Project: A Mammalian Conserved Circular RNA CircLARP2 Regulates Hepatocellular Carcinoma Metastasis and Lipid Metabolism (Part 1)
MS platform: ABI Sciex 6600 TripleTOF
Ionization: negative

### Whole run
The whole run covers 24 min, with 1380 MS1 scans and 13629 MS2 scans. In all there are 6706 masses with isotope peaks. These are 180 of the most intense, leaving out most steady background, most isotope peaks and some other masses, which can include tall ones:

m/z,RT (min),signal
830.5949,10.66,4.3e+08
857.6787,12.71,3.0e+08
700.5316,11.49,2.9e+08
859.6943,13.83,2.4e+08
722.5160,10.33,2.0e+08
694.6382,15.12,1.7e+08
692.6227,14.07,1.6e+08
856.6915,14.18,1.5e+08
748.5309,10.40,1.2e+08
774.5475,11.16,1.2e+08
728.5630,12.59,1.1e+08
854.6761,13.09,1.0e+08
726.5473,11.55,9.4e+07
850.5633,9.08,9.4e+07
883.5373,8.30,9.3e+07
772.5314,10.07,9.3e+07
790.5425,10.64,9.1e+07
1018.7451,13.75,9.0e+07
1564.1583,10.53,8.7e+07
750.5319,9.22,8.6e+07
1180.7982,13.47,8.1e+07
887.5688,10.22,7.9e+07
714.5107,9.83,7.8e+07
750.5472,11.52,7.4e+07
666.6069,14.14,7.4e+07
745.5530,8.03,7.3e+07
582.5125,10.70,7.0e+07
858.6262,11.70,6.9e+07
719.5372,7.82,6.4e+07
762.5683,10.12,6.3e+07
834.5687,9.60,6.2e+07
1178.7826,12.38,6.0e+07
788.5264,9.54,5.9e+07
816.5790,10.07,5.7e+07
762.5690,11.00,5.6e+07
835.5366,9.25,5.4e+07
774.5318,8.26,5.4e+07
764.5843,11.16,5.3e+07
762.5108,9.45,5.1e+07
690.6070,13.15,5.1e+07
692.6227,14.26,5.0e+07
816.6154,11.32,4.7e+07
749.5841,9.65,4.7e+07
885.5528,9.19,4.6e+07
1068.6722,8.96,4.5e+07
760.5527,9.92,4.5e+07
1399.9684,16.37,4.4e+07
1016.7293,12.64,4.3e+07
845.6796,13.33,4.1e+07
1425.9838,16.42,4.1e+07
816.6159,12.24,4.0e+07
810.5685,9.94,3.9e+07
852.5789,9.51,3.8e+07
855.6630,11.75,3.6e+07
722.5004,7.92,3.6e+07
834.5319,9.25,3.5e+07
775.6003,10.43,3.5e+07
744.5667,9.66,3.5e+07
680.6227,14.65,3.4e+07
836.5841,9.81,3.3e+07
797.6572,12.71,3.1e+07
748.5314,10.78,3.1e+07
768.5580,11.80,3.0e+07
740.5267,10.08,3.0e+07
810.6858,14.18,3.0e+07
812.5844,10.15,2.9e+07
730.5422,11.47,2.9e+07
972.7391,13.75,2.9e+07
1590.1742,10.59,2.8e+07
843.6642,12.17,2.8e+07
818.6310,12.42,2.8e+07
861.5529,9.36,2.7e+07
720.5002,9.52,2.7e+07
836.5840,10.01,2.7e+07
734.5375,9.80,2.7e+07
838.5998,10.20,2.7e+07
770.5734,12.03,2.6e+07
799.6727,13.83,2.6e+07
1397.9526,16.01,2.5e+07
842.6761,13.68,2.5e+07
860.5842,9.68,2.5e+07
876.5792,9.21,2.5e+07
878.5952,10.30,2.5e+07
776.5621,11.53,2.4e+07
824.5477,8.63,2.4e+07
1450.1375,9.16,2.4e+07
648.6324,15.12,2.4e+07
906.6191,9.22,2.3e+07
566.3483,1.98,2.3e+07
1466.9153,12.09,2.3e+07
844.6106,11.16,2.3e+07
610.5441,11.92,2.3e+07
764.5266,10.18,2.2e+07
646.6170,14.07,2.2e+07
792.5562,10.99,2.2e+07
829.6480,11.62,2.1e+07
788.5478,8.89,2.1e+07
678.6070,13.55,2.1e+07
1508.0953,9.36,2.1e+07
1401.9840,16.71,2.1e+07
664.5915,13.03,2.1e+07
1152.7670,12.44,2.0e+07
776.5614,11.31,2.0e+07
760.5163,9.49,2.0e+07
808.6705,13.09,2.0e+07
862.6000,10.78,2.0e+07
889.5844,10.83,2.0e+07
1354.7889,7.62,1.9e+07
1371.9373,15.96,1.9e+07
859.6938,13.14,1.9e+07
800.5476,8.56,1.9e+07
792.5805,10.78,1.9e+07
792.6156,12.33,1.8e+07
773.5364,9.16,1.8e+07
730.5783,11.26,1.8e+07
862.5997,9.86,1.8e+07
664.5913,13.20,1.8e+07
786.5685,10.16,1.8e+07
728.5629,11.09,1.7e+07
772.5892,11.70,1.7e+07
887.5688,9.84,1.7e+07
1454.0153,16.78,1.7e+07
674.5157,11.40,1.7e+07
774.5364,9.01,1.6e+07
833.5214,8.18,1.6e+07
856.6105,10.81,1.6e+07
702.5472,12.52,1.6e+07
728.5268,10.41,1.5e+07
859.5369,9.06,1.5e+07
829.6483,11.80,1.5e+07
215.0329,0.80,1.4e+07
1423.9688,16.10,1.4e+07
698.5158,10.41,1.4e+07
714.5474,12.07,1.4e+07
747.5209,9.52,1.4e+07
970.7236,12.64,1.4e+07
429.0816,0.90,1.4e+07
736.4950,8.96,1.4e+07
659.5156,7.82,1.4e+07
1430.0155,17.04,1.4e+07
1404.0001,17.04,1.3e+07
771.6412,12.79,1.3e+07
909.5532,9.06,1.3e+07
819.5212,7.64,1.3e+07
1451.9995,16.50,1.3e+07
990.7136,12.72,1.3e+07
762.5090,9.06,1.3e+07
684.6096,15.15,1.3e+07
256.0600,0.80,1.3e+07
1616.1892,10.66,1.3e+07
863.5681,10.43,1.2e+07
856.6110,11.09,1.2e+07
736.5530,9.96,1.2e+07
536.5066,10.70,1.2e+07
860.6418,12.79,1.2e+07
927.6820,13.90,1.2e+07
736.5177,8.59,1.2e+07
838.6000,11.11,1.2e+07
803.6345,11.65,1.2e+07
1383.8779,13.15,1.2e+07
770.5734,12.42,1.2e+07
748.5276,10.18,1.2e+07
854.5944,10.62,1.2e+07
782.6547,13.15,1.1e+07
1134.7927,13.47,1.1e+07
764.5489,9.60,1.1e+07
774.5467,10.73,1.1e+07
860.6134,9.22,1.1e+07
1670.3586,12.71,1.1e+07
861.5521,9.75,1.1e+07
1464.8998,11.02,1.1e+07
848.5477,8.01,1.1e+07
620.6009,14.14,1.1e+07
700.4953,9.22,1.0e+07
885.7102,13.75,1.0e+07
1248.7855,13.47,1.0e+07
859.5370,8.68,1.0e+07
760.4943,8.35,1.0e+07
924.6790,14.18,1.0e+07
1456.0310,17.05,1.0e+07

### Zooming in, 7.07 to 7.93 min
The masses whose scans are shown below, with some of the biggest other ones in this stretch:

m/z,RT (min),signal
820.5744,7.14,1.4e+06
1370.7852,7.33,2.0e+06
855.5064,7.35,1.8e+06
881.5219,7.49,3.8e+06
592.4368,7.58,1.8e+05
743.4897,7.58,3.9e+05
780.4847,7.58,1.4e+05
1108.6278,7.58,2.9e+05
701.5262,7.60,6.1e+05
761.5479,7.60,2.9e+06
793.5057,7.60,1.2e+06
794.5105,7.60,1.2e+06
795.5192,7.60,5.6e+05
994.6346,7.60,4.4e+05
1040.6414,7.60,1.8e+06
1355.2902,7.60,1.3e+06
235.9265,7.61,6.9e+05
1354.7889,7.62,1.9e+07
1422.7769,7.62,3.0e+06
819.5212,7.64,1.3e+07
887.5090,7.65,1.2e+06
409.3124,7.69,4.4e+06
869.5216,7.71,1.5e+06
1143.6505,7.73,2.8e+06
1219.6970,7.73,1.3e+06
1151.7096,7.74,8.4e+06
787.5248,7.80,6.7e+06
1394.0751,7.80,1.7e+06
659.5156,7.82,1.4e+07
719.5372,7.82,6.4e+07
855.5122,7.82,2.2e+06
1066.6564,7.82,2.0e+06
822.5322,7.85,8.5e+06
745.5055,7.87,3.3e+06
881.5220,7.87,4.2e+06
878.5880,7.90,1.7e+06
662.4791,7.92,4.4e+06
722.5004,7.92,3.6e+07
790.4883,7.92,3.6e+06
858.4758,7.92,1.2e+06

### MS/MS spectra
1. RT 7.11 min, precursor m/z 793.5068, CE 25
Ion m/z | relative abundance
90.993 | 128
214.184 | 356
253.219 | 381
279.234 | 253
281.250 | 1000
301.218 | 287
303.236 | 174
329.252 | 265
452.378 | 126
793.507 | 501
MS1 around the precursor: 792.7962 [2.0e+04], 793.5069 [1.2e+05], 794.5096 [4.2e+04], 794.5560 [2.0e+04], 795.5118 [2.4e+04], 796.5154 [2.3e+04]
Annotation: Composition C44H74O10P-; not identified further.
Peak assignments:
  793.507: precursor
  301.218: C20H29O2-
  281.250: C18H33O2-
  279.234: C18H31O2-
  253.219: C16H29O2-

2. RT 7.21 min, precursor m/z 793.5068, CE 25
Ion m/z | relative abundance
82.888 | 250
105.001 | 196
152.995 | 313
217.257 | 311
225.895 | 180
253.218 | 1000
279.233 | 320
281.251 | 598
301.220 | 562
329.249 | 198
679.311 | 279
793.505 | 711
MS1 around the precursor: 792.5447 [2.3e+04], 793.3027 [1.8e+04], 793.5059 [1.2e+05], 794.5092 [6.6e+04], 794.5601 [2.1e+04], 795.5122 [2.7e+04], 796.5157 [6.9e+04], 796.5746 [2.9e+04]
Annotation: Level 3: PG 38:6 | C44H75O10P | [M-H]-.
Peak assignments:
  793.505: precursor
  329.249: C22H33O2-
  279.233: C18H31O2-
  253.218: C16H29O2-

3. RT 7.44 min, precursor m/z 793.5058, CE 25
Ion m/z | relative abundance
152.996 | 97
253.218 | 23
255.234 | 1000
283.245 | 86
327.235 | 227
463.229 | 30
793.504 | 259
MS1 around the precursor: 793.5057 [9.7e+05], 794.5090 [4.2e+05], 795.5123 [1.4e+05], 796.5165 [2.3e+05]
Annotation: phosphatidylglycerol (or its isomer BMP); PG 16:0_22:6; C44H75O10P; [M-H]-.
Peak assignments:
  793.504: precursor
  327.235: C22H31O2-
  283.245: C21H31-
  255.234: C16H31O2-
  152.996: C3H6O5P-

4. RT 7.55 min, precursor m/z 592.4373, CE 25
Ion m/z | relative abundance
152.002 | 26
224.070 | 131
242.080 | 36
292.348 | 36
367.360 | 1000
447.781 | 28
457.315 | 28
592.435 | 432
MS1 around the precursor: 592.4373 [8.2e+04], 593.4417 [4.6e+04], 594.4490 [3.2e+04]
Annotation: Best ion formula, uncertain: C31H63NO7P-.
Peak assignments:
  592.435: precursor
  367.360: C24H47O2-
  224.070: C7H15NO5P-

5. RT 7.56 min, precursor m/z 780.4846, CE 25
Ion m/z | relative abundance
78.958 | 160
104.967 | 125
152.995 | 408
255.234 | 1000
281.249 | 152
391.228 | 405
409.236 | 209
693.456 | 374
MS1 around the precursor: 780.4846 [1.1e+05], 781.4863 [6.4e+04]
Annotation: Lipid PS 36:5 (C42H72NO10P, [M-H]-); chains and positions are not fixed.
Peak assignments:
  391.228: C19H36O6P-
  281.249: C18H33O2-
  255.234: C16H31O2-

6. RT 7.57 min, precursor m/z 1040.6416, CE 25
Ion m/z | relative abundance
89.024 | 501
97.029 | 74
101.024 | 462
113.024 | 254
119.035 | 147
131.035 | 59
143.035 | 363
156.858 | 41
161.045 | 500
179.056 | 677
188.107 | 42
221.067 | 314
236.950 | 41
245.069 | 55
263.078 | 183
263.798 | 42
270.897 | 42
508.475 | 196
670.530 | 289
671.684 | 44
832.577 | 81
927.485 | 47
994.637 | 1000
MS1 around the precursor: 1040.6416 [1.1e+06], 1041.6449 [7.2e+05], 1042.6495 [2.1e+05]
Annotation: Composition C51H94NO20-; not identified further. Class: Sphingolipids.
Peak assignments:
  994.637: C50H92NO18- (CH2O2 lost)
  670.530: C38H72NO8-
  508.475: C32H62NO3-
  263.078: C10H15O8-
  221.067: C8H13O7-
  179.056: C6H11O6-
  161.045: C6H9O5-
  143.035: C6H7O4-
  131.035: C5H7O4-
  119.035: C4H7O4-

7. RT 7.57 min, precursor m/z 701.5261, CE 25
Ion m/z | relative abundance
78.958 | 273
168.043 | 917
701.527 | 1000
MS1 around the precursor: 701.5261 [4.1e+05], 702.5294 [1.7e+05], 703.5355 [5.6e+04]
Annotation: Best ion formula, uncertain: C38H74N2O7P-. Another ion of the same compound would help confirm this.
Peak assignments:
  701.527: precursor
  168.043: C4H11NO4P-

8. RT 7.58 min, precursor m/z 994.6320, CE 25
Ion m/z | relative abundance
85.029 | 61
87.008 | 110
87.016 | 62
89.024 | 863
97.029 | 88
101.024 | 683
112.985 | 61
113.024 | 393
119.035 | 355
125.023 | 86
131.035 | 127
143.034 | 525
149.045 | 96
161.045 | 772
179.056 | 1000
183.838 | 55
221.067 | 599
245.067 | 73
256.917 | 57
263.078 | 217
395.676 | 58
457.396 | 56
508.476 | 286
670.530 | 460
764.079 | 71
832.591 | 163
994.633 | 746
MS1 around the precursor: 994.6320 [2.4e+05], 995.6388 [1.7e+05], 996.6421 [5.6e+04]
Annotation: Elutes with scan 6, and the two masses fit one molecule, C50H93NO18, as [M+HCOO]- there and [M-H]- here. Tentatively iGb3Cer d18:1/14:0, CCCCCCCCCCCCCC=CC(O)C(COC1OC(CO)C(OC2OC(CO)C(O)C(OC3OC(CO)C(O)C(O)C3O)C2O)C(O)C1O)NC(=O)CCCCCCCCCCCCC or a related isomer (C50H93NO18, [M-H]-).
Peak assignments:
  994.633: precursor
  670.530: C38H72NO8-
  508.476: C32H62NO3-
  263.078: C10H15O8-
  245.067: C10H13O7-
  221.067: C8H13O7-
  179.056: C6H11O6-
  161.045: C6H9O5-
  149.045: C5H9O5-
  131.035: C5H7O4-
  119.035: C4H7O4-
  113.024: C5H5O3-
  85.029: C4H5O2-

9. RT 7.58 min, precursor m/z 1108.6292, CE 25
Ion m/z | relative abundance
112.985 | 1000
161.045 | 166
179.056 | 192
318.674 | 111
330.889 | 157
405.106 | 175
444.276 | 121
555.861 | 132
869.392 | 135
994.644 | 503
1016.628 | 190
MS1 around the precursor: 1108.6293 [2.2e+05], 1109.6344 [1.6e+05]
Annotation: Elutes with scan 8, and the two masses fit one molecule, C50H93NO18, as [M-H]- there and [M+CF3COO]- here. Going by this scan only: Best ion formula, uncertain: C52H95NNaO22-. Another ion of the same compound would help confirm this.

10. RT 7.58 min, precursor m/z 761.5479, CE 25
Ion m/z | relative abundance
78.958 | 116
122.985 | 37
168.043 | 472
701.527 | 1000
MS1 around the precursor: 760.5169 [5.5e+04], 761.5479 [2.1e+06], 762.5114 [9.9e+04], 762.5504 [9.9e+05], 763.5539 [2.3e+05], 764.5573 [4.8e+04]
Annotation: Ion C40H78N2O9P-, likely [M+HCOO]- of C39H77N2O7P; structure open.
Peak assignments:
  701.527: C38H74N2O7P- (C2H4O2 lost)
  168.043: C4H11NO4P-

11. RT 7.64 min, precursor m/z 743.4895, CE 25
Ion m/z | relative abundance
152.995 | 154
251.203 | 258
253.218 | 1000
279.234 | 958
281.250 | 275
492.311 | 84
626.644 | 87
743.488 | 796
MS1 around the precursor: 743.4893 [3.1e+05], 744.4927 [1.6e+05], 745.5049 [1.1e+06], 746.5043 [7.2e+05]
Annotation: [M-H]- of PG 16:1_18:2, C40H73O10P (rule-based lipid annotation).
Peak assignments:
  743.488: precursor
  281.250: C18H33O2-
  279.234: C18H31O2-
  253.218: C16H29O2-
  251.203: C16H27O2-
  152.995: C3H6O5P-

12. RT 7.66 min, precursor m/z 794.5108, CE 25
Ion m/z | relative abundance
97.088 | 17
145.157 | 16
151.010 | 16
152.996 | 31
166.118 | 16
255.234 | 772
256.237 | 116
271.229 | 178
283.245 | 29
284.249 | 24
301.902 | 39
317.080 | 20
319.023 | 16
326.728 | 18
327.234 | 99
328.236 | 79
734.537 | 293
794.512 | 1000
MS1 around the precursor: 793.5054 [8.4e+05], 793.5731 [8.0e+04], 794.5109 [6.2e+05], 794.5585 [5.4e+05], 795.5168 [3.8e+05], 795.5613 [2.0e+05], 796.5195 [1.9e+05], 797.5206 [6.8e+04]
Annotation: Composition C44H74O10P-; not identified further. The selected precursor is its M+1 isotope peak.

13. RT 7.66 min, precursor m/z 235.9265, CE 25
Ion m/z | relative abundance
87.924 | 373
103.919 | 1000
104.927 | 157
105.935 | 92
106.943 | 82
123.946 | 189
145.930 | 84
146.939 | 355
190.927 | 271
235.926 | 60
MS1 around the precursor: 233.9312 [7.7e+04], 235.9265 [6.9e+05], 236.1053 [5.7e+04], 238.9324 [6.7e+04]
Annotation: Likely inorganic or metal-containing ion.

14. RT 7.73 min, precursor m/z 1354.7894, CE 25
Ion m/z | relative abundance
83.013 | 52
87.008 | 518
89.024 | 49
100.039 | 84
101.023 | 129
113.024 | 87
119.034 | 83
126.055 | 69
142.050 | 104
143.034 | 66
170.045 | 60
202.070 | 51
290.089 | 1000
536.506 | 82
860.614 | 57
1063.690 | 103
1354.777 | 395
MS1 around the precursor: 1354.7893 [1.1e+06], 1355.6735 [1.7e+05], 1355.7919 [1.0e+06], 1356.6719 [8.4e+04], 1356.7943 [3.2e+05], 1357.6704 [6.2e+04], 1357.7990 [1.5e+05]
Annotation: Tentatively CCCCCCCCCCCCCC=CC(O)C(COC1OC(CO)C(OC2OC(CO)C(OC3OC(COC4(C(=O)O)CC(O)C(NC(C)=O)C(C(O)C(O)CO)O4)C(O)C(O)C3NC(C)=O)C(O)C2O)C(O)C1O)NC(=O)CCCCCCCCCCCCCCC or a related isomer (C65H117N3O26, [M-H]-).
Peak assignments:
  1354.777: precursor
  860.614: C46H86NO13-
  290.089: C11H16NO8-
  119.034: C4H7O4-

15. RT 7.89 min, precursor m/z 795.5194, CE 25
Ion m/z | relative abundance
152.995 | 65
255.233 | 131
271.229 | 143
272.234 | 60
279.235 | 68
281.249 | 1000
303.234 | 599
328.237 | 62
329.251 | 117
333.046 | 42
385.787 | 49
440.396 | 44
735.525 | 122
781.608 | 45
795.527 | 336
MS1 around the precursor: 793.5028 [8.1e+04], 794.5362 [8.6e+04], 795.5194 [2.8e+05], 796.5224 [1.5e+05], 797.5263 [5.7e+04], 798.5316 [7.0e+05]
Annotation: [M-H]- of PG 18:1_20:4, C44H77O10P (rule-based lipid annotation). Chain lengths come from the fragments; sn-positions and double-bond positions are open.
Peak assignments:
  795.527: precursor
  303.234: C20H31O2-
  281.249: C18H33O2-
  279.235: C18H31O2-
  271.229: C16H31O3-

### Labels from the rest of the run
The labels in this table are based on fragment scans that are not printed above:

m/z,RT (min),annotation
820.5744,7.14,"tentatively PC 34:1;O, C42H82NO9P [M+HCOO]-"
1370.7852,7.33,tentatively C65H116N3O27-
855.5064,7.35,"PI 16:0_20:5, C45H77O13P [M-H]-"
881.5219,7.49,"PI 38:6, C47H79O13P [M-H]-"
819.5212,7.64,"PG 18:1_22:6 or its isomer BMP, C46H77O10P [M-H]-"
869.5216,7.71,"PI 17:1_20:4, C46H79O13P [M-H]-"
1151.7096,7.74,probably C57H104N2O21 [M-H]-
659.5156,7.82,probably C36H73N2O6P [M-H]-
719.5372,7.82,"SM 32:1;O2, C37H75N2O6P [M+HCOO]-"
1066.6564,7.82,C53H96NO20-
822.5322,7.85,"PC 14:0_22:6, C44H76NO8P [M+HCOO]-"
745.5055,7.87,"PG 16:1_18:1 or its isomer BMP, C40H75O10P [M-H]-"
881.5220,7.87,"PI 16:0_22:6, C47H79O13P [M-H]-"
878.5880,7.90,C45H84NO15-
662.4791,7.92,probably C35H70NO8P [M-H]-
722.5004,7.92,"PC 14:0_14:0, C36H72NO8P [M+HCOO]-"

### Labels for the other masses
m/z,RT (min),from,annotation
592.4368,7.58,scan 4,tentatively C31H63NO7P-
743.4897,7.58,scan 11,"PG 16:1_18:2 or its isomer BMP, C40H73O10P [M-H]-"
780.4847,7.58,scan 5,"PS 36:5, C42H72NO10P [M-H]-"
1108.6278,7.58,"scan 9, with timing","tentatively C52H95NNaO22-, though it may just be [M+CF3COO]- of the molecule that gives 994.6346 (tentatively iGb3Cer d18:1/14:0 or an isomer)"
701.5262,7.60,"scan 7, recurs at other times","tentatively C38H74N2O7P- (perhaps background, or a peak's tail)"
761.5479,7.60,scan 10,probably C39H77N2O7P [M+HCOO]-
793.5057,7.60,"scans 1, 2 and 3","PG 38:6 or its isomer BMP, C44H75O10P [M-H]-"
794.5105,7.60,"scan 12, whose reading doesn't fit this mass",no label
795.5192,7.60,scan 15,"PG 18:1_20:4 or its isomer BMP, C44H77O10P [M-H]-"
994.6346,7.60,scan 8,"tentatively iGb3Cer d18:1/14:0 or an isomer, C50H93NO18 [M-H]-"
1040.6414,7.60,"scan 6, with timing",probably [M+HCOO]- of the molecule that gives 994.6346 (tentatively iGb3Cer d18:1/14:0 or an isomer)
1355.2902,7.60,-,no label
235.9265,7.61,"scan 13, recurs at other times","probably an inorganic or metal-containing ion (perhaps background, or a peak's tail)"
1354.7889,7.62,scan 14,"tentatively CCCCCCCCCCCCCC=CC(O)C(COC1OC(CO)C(OC2OC(CO)C(OC3OC(COC4(C(=O)O)CC(O)C(NC(C)=O)C(C(O)C(O)CO)O4)C(O)C(O)C3NC(C)=O)C(O)C2O)C(O)C1O)NC(=O)CCCCCCCCCCCCCCC or an isomer, C65H117N3O26 [M-H]-"
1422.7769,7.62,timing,probably [M-H+HCOONa]- of the molecule that gives 1354.7889 (C65H117N3O26)
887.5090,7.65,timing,probably [M-H+HCOONa]- of the molecule that gives 819.5212 (PG 18:1_22:6 or its isomer BMP)
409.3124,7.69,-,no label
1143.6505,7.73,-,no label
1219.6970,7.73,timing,probably [M-H+HCOONa]- of the molecule that gives 1151.7096 (C57H104N2O21)
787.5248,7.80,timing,probably [M+HCOO+HCOONa]- of the molecule that gives 719.5372 (SM 32:1;O2)
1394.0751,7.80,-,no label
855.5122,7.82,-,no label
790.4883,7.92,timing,probably [M+HCOO+HCOONa]- of the molecule that gives 722.5004 (PC 14:0_14:0)
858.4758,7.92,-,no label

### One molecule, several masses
- At 7.60 min, 2 masses probably come from one molecule, tentatively iGb3Cer d18:1/14:0 or an isomer (C50H93NO18): 994.6346 [M-H]- and 1040.6414 [M+HCOO]-.
- At 7.62 min, 2 masses probably come from one molecule, tentatively CCCCCCCCCCCCCC=CC(O)C(COC1OC(CO)C(OC2OC(CO)C(OC3OC(COC4(C(=O)O)CC(O)C(NC(C)=O)C(C(O)C(O)CO)O4)C(O)C(O)C3NC(C)=O)C(O)C2O)C(O)C1O)NC(=O)CCCCCCCCCCCCCCC or an isomer (C65H117N3O26): 1354.7889 [M-H]- and 1422.7769 [M-H+HCOONa]-.
- At 7.64 min, 2 masses probably come from one molecule, PG 18:1_22:6 or its isomer BMP (C46H77O10P): 819.5212 [M-H]- and 887.5090 [M-H+HCOONa]-.
- At 7.74 min, 2 masses probably come from one molecule, C57H104N2O21: 1151.7096 [M-H]- and 1219.6970 [M-H+HCOONa]-.
- At 7.82 min, 2 masses probably come from one molecule, SM 32:1;O2 (C37H75N2O6P): 719.5372 [M+HCOO]- and 787.5248 [M+HCOO+HCOONa]-.
- At 7.92 min, 2 masses probably come from one molecule, PC 14:0_14:0 (C36H72NO8P): 722.5004 [M+HCOO]- and 790.4883 [M+HCOO+HCOONa]-.